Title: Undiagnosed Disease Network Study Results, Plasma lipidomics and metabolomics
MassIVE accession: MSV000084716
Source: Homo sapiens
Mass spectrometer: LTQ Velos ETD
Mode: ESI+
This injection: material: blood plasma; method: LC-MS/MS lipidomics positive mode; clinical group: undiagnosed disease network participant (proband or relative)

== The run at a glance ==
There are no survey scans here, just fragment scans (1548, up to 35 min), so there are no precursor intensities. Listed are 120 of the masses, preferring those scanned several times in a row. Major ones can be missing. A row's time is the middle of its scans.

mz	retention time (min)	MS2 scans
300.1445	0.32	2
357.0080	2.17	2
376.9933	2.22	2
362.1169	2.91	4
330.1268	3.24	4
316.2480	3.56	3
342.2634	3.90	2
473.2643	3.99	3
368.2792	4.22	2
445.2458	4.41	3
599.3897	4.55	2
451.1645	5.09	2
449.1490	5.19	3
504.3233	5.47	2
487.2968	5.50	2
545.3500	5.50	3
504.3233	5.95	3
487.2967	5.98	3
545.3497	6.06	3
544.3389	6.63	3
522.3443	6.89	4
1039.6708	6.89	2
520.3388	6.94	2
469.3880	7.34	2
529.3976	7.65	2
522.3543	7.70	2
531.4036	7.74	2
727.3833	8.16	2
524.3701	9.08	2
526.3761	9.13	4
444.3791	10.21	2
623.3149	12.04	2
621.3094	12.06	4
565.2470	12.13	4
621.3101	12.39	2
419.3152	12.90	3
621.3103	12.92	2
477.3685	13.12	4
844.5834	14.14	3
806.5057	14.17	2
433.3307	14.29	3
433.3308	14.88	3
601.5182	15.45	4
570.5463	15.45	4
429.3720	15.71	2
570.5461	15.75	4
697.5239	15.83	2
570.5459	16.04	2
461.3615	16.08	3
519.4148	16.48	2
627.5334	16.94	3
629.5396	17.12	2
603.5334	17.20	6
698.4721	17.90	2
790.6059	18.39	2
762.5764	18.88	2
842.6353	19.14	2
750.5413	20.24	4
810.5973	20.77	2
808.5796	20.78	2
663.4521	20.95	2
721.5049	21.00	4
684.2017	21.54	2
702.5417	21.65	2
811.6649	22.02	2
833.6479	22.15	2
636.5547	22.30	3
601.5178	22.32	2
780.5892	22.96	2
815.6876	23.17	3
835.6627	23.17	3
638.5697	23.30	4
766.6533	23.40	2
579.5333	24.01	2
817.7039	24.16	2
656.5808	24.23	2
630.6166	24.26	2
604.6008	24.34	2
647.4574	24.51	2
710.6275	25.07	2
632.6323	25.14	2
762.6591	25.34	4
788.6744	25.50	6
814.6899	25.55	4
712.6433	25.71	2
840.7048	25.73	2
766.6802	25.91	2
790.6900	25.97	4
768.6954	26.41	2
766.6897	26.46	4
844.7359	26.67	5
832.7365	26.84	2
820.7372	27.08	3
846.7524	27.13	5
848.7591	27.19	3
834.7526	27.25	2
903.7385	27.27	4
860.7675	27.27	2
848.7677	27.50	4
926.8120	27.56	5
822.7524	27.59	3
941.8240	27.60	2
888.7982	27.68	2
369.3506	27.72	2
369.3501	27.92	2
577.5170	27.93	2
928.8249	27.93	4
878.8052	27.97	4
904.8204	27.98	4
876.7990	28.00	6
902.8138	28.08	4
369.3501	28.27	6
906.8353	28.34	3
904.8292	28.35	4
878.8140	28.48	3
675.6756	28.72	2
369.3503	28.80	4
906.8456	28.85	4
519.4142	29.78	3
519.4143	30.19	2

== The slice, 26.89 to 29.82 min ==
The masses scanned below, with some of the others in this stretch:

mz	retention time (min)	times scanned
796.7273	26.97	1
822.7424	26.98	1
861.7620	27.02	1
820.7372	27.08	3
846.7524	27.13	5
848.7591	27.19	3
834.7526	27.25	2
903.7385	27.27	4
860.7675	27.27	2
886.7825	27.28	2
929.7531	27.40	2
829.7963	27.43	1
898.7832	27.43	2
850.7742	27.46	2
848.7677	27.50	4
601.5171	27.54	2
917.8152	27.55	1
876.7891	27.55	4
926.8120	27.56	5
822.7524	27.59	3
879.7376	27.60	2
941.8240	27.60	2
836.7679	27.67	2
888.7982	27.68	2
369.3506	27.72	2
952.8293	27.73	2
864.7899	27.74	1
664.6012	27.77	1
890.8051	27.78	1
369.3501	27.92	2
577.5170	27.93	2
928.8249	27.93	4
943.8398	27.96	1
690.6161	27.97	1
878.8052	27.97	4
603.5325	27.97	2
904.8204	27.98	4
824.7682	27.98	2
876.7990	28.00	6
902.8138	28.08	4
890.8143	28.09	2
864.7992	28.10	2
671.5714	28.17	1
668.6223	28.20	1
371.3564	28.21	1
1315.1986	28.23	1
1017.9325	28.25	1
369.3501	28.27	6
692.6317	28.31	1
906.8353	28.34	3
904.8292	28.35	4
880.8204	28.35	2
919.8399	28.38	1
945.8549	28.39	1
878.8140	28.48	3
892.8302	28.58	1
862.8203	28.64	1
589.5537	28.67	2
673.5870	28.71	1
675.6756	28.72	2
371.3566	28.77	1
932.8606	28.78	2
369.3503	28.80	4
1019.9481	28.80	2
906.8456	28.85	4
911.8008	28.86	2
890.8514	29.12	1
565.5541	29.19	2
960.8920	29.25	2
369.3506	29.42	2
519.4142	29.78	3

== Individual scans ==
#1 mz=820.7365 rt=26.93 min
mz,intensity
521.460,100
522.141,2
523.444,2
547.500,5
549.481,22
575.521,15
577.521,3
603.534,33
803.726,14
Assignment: Level 3: TG 48:2 | C51H94O6 | [M+NH4]+.
Peak assignments:
- 603.534: C39H71O4+

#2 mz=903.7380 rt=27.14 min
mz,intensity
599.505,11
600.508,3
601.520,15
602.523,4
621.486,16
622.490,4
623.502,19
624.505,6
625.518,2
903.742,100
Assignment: Ion C57H100NaO6+, likely [M+Na]+ of C57H100O6; structure open. Confidence 0.99.
Peak assignments:
- 599.505: C39H67O4+
- 903.742: C57H100NaO6+ precursor

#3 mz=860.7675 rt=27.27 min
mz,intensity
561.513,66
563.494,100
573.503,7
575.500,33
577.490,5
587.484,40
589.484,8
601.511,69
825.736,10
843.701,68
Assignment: Ion formula C54H102NO6+; adduct and structure open. Confidence 1.00. Likely class: Glycerolipids.
Peak assignments:
- 561.513: C36H67NO3+•
- 563.494: C35H65NO4+•
- 575.500: C37H67O4+
- 589.484: C37H65O5+
- 825.736: C54H97O5+ loss of H2O + NH3

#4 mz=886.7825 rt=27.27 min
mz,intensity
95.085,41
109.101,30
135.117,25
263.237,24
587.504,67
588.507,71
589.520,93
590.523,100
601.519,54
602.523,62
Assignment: Level 3: TG 53:4 | C56H100O6 | [M+NH4]+.
Peak assignments:
- 95.085: C7H11+
- 109.101: C8H13+
- 135.117: C10H15+
- 263.237: C18H31O+
- 587.504: C38H67O4+
- 589.520: C38H69O4+
- 601.519: C39H69O4+

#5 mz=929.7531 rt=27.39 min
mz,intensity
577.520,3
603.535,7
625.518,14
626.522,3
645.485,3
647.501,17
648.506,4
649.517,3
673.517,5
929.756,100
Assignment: Ion formula probably C59H102NaO6+.
Peak assignments:
- 645.485: C41H66NaO4+
- 673.517: C43H70NaO4+
- 929.756: C59H102NaO6+ precursor

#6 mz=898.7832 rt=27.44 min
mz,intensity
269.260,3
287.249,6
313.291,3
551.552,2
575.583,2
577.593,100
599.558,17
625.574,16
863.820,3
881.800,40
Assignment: Ion C57H104NO6+, likely [M+NH4]+ of C57H100O6; structure open. Confidence 0.83.
Peak assignments:
- 577.593: C39H77O2+
- 599.558: C37H75O5+
- 625.574: C39H77O5+

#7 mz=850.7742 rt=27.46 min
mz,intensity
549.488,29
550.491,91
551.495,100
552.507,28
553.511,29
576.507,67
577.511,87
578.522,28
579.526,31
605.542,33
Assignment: Ion formula probably C53H102NO6+. The selected precursor is its M+2 isotope peak.

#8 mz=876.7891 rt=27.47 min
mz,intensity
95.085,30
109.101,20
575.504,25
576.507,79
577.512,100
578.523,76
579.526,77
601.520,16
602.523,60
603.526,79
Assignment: Ion formula probably C55H104NO6+. The selected precursor is its M+2 isotope peak.

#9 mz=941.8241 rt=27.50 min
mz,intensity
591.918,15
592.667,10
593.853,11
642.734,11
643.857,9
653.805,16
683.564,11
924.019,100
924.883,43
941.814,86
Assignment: Ion formula probably C59H109N2O6+. Another ion of the same compound would help confirm this.

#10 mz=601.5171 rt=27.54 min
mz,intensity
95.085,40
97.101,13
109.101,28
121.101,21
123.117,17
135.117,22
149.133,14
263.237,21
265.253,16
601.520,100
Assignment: Ion C39H69O4+, likely [M+H-H2O]+ of C39H70O5; structure open. Confidence 0.85.
Peak assignments:
- 95.085: C7H11+
- 97.101: C7H13+
- 109.101: C8H13+
- 121.101: C9H13+
- 123.117: C9H15+
- 135.117: C10H15+
- 149.133: C11H17+
- 263.237: C18H31O+
- 265.253: C18H33O+
- 601.520: C39H69O4+ precursor

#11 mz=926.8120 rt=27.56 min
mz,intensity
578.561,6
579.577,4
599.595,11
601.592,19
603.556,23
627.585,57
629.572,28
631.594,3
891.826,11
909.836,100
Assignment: Ion formula probably C59H108NO6+. This scan alone may not settle the call.

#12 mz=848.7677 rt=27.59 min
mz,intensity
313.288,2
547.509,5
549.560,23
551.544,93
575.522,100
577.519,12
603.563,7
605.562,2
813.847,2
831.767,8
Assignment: Ion C53H102NO6+, likely [M+NH4]+ of C53H98O6; structure open. Confidence 0.81. Likely class: Glycerolipids.
Peak assignments:
- 547.509: C36H67O3+
- 549.560: C37H73O2+
- 575.522: C34H71O6+
- 577.519: C37H69O4+

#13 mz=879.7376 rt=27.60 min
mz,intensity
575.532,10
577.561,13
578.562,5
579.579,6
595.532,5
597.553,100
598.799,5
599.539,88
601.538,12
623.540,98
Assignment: Ion formula C55H100NaO6+; adduct and structure open. Confidence 0.97. Likely class: Glycerolipids. This scan alone may not settle the call.
Peak assignments:
- 595.532: C37H71O5+
- 601.538: C36H73O6+

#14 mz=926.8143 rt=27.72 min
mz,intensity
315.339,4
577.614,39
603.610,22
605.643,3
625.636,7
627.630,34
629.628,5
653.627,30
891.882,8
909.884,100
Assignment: Ion formula probably C59H108NO6+. Confidence 0.73.
Peak assignments:
- 603.610: C41H79O2+
- 627.630: C40H83O4+
- 653.627: C45H81O2+

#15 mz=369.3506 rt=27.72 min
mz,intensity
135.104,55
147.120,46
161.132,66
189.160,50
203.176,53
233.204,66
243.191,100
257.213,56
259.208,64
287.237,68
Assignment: Ion formula C27H45+; adduct and structure open. This scan alone may not settle the call. Much of the strong signal is not assigned to this ion.

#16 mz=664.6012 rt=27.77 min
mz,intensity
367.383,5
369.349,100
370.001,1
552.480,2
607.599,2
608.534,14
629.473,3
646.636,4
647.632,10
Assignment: Lipid: CE 18:3 (C45H74O2, [M+NH4]+). The chain is known only by its carbons and double bonds.

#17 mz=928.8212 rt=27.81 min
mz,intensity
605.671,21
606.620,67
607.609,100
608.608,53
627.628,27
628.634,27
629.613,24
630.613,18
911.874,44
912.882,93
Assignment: Ion formula probably C59H108NO6+. The selected precursor is its M+2 isotope peak.

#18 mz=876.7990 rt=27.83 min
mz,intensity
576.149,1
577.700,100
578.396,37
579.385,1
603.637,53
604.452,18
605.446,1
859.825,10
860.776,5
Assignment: Ion formula probably C55H106NO6+. This scan alone may not settle the call.

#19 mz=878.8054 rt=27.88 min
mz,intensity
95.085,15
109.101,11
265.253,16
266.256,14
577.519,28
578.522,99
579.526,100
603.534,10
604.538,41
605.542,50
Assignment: Ion formula probably C55H106NO6+. The selected precursor is its M+2 isotope peak.

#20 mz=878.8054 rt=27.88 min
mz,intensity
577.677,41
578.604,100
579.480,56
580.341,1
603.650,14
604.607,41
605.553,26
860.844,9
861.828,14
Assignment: Ion formula probably C55H106NO6+. The selected precursor is its M+2 isotope peak.

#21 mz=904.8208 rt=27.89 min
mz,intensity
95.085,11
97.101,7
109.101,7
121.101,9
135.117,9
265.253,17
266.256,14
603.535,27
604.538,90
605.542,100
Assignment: Ion formula C57H108NO6+; adduct and structure open. The selected precursor is its M+2 isotope peak.

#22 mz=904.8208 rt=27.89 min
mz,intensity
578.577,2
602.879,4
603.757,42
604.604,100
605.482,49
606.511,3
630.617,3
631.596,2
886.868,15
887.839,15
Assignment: Ion formula probably C57H108NO6+. The selected precursor is its M+2 isotope peak.

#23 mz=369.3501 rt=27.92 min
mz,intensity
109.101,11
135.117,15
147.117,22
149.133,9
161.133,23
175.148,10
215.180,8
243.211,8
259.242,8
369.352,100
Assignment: Ion formula C27H45+; adduct and structure open. Confidence 1.00. Likely class: Steroids and steroid derivatives.
Peak assignments:
- 109.101: C8H13+
- 135.117: C10H15+
- 147.117: C11H15+
- 149.133: C11H17+
- 161.133: C12H17+
- 175.148: C13H19+
- 215.180: C16H23+
- 243.211: C18H27+
- 259.242: C19H31+
- 369.352: C27H45+ precursor

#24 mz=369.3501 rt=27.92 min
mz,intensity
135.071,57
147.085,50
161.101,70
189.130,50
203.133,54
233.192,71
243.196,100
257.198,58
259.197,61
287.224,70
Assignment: Ion formula C27H45+; adduct and structure open. This scan alone may not settle the call. Much of the strong signal is not assigned to this ion.

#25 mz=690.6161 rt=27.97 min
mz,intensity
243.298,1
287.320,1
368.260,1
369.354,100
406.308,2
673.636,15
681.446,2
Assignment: [M+NH4]+ of CE 20:4, C47H76O2 (rule-based lipid annotation).
Peak assignments:
- 369.354: C27H45+

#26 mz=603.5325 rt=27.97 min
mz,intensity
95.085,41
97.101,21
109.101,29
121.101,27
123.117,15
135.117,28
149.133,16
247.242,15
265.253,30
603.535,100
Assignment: Ion formula C39H71O4+; adduct and structure open. Confidence 1.00. Likely class: Glycerolipids.
Peak assignments:
- 95.085: C7H11+
- 97.101: C7H13+
- 109.101: C8H13+
- 121.101: C9H13+
- 123.117: C9H15+
- 135.117: C10H15+
- 149.133: C11H17+
- 247.242: C18H31+
- 265.253: C18H33O+
- 603.535: C39H71O4+ precursor

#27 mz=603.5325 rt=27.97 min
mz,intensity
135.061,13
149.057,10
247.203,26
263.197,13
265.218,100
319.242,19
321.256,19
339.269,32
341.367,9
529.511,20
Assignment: Ion formula probably C39H71O4+. This scan alone may not settle the call.

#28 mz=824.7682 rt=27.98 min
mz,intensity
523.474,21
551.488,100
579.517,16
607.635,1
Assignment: Ion formula C51H102NO6+; adduct and structure open.

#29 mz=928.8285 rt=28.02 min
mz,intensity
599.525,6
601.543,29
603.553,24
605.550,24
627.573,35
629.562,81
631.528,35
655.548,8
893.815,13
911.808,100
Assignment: Ion formula probably C59H110NO6+. This scan alone may not settle the call. Confidence 0.89.
Peak assignments:
- 599.525: C36H71O6+
- 603.553: C36H75O6+
- 605.550: C39H73O4+
- 627.573: C42H75O3+
- 631.528: C40H71O5+
- 893.815: C59H107NO4+•
- 911.808: C59H107O6+ loss of NH3

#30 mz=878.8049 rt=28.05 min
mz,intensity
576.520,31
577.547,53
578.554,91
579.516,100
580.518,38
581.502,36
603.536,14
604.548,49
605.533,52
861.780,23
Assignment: Ion formula probably C55H106NO6+. The selected precursor is its M+2 isotope peak.

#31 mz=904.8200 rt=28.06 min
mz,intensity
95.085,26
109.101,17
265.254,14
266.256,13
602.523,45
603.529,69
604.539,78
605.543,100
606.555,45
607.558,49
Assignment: Ion formula C57H108NO6+; adduct and structure open. The selected precursor is its M+2 isotope peak.

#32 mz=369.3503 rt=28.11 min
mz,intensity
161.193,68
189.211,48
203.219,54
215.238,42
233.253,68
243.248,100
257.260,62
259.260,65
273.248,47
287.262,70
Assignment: Ion formula probably C27H45+. This scan alone may not settle the call. Much of the strong signal is not assigned to this ion.

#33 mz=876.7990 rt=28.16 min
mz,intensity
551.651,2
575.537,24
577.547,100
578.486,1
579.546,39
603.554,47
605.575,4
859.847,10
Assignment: Ion formula probably C55H106NO6+.

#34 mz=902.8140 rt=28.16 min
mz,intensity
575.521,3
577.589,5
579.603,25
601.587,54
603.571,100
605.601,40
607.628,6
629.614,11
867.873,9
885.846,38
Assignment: Ion formula probably C57H108NO6+.

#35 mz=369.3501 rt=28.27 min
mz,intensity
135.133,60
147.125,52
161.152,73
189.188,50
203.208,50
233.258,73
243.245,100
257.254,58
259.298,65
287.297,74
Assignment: Ion formula probably C27H45+. This scan alone may not settle the call. Much of the strong signal is not assigned to this ion.

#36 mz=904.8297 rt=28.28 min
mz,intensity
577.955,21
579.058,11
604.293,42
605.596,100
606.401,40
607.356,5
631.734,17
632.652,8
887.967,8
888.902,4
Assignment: Ion formula probably C57H110NO6+.

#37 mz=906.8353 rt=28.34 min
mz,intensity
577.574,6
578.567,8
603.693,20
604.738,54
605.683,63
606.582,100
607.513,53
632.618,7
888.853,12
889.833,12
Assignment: Ion formula C57H110NO6+; adduct and structure open. Confidence 0.92. Likely class: Glycerolipids. The selected precursor is its M+2 isotope peak.

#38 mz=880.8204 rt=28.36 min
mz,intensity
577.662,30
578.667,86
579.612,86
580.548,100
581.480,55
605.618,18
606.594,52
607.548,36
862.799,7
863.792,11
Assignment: Ion formula probably C55H108NO6+. The selected precursor is its M+2 isotope peak.

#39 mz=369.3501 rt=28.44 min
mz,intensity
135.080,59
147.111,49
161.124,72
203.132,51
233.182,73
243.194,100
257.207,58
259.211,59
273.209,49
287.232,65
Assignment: Ion formula C27H45+; adduct and structure open. This scan alone may not settle the call. Much of the strong signal is not assigned to this ion.

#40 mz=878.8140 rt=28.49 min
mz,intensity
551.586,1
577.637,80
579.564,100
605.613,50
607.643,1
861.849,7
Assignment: Ion formula probably C55H108NO6+. This scan alone may not settle the call.

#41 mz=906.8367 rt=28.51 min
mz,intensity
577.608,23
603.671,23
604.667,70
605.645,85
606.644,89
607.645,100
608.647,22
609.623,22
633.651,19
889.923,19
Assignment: Ion formula probably C57H110NO6+. The selected precursor is its M+2 isotope peak.

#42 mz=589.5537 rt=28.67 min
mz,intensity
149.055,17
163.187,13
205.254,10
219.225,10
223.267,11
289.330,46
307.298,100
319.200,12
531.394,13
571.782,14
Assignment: Ion formula probably C39H73O3+. Much of the strong signal is not assigned to this ion.

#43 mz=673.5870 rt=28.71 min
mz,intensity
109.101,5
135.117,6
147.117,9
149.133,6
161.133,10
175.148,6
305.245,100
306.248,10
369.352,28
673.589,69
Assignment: Ion C45H78NaO2+, likely [M+Na]+ of C45H78O2; structure open. Confidence 0.97.
Peak assignments:
- 109.101: C8H13+
- 135.117: C10H15+
- 147.117: C11H15+
- 149.133: C11H17+
- 161.133: C12H17+
- 175.148: C13H19+
- 305.245: C18H34NaO2+
- 369.352: C27H45+
- 673.589: C45H78NaO2+ precursor

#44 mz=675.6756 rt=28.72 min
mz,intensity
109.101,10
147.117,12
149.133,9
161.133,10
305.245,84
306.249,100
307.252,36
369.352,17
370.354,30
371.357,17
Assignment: By mass alone: 161.133 C12H17+, 149.133 C11H17+, 147.117 C11H15+, 109.101 C8H13+.

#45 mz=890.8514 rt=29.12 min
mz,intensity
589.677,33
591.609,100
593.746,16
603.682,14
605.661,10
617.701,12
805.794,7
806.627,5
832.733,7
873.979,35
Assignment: Ion formula probably C57H112NO5+.
Peak assignments:
- 591.609: C40H79O2+
- 603.682: C43H87+
- 605.661: C42H85O+

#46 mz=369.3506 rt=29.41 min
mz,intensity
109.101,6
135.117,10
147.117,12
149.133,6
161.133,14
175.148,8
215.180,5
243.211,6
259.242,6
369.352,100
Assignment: Ion formula C27H45+; adduct and structure open. Confidence 1.00.
Peak assignments:
- 109.101: C8H13+
- 135.117: C10H15+
- 147.117: C11H15+
- 149.133: C11H17+
- 161.133: C12H17+
- 175.148: C13H19+
- 215.180: C16H23+
- 243.211: C18H27+
- 259.242: C19H31+
- 369.352: C27H45+ precursor

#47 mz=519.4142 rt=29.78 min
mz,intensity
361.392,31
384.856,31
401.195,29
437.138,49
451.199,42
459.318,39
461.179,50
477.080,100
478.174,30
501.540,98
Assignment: Ion formula probably C31H55N2O4+. Another ion of the same compound would help confirm this. Much of the strong signal is not assigned to this ion.

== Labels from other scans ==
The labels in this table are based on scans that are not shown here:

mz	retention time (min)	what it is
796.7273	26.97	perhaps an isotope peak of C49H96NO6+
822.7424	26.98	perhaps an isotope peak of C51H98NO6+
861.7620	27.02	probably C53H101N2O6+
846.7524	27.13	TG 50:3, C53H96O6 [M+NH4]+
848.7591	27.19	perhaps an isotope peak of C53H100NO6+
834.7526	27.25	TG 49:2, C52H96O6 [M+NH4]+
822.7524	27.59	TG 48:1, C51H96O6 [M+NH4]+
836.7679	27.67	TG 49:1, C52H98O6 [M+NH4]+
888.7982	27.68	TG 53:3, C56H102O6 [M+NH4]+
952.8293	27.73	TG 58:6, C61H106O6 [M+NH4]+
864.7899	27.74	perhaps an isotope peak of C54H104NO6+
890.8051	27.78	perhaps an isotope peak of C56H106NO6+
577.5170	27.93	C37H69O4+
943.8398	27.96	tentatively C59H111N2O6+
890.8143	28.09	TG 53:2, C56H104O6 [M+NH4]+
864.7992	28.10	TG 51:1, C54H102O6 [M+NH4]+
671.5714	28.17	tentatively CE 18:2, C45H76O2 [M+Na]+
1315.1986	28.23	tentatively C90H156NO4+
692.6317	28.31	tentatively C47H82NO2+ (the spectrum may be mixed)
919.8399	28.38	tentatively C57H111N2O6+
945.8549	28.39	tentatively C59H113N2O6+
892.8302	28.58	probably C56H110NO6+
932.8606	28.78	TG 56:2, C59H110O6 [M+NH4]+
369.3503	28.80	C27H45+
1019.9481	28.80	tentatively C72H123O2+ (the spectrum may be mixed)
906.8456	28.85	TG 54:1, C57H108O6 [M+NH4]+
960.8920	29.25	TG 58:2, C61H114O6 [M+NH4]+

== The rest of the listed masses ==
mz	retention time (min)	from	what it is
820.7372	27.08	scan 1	TG 48:2, C51H94O6 [M+NH4]+
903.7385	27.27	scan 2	probably C57H100O6 [M+Na]+
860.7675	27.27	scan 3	C54H102NO6+
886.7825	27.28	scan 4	TG 53:4, C56H100O6 [M+NH4]+
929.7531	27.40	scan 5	tentatively C59H102NaO6+
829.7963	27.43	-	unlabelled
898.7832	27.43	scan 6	probably C57H100O6 [M+NH4]+
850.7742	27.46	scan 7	perhaps an isotope peak of C53H102NO6+
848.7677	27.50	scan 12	probably C53H98O6 [M+NH4]+
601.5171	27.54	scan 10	probably C39H70O5 [M+H-H2O]+
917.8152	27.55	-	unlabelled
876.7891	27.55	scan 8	perhaps an isotope peak of C55H104NO6+
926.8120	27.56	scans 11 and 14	tentatively C59H108NO6+
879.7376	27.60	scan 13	probably C55H100NaO6+
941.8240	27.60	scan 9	tentatively C59H109N2O6+
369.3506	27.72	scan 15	probably C27H45+ (the spectrum may be mixed)
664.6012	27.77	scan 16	CE 18:3, C45H74O2 [M+NH4]+
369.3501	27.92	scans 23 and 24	C27H45+
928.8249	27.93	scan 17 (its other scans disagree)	perhaps an isotope peak of C59H108NO6+
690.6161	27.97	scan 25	CE 20:4, C47H76O2 [M+NH4]+
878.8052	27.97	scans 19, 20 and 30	perhaps an isotope peak of C55H106NO6+
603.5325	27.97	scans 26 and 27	C39H71O4+
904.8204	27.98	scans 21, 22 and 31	perhaps an isotope peak of C57H108NO6+
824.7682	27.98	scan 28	probably C51H102NO6+
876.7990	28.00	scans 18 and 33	tentatively C55H106NO6+
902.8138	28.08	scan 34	tentatively C57H108NO6+
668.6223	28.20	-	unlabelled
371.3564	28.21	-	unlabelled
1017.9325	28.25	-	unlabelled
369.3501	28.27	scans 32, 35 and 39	tentatively C27H45+ (the spectrum may be mixed)
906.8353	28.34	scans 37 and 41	perhaps an isotope peak of C57H110NO6+
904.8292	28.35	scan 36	tentatively C57H110NO6+
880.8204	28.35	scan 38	perhaps an isotope peak of C55H108NO6+
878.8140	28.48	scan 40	tentatively C55H108NO6+
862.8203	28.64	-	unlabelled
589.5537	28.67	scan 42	tentatively C39H73O3+ (the spectrum may be mixed)
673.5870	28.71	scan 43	probably C45H78O2 [M+Na]+
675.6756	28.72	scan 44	unlabelled
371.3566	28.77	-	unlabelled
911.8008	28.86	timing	probably [M+Na]+ of the molecule that gives 906.8456 (TG 54:1)
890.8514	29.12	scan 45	tentatively C57H112NO5+
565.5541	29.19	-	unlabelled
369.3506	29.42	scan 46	C27H45+
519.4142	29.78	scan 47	tentatively C31H55N2O4+ (the spectrum may be mixed)

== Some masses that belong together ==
- At 28.85 min, 2 masses probably come from one molecule, TG 54:1 (C57H108O6): 906.8456 [M+NH4]+ and 911.8008 [M+Na]+.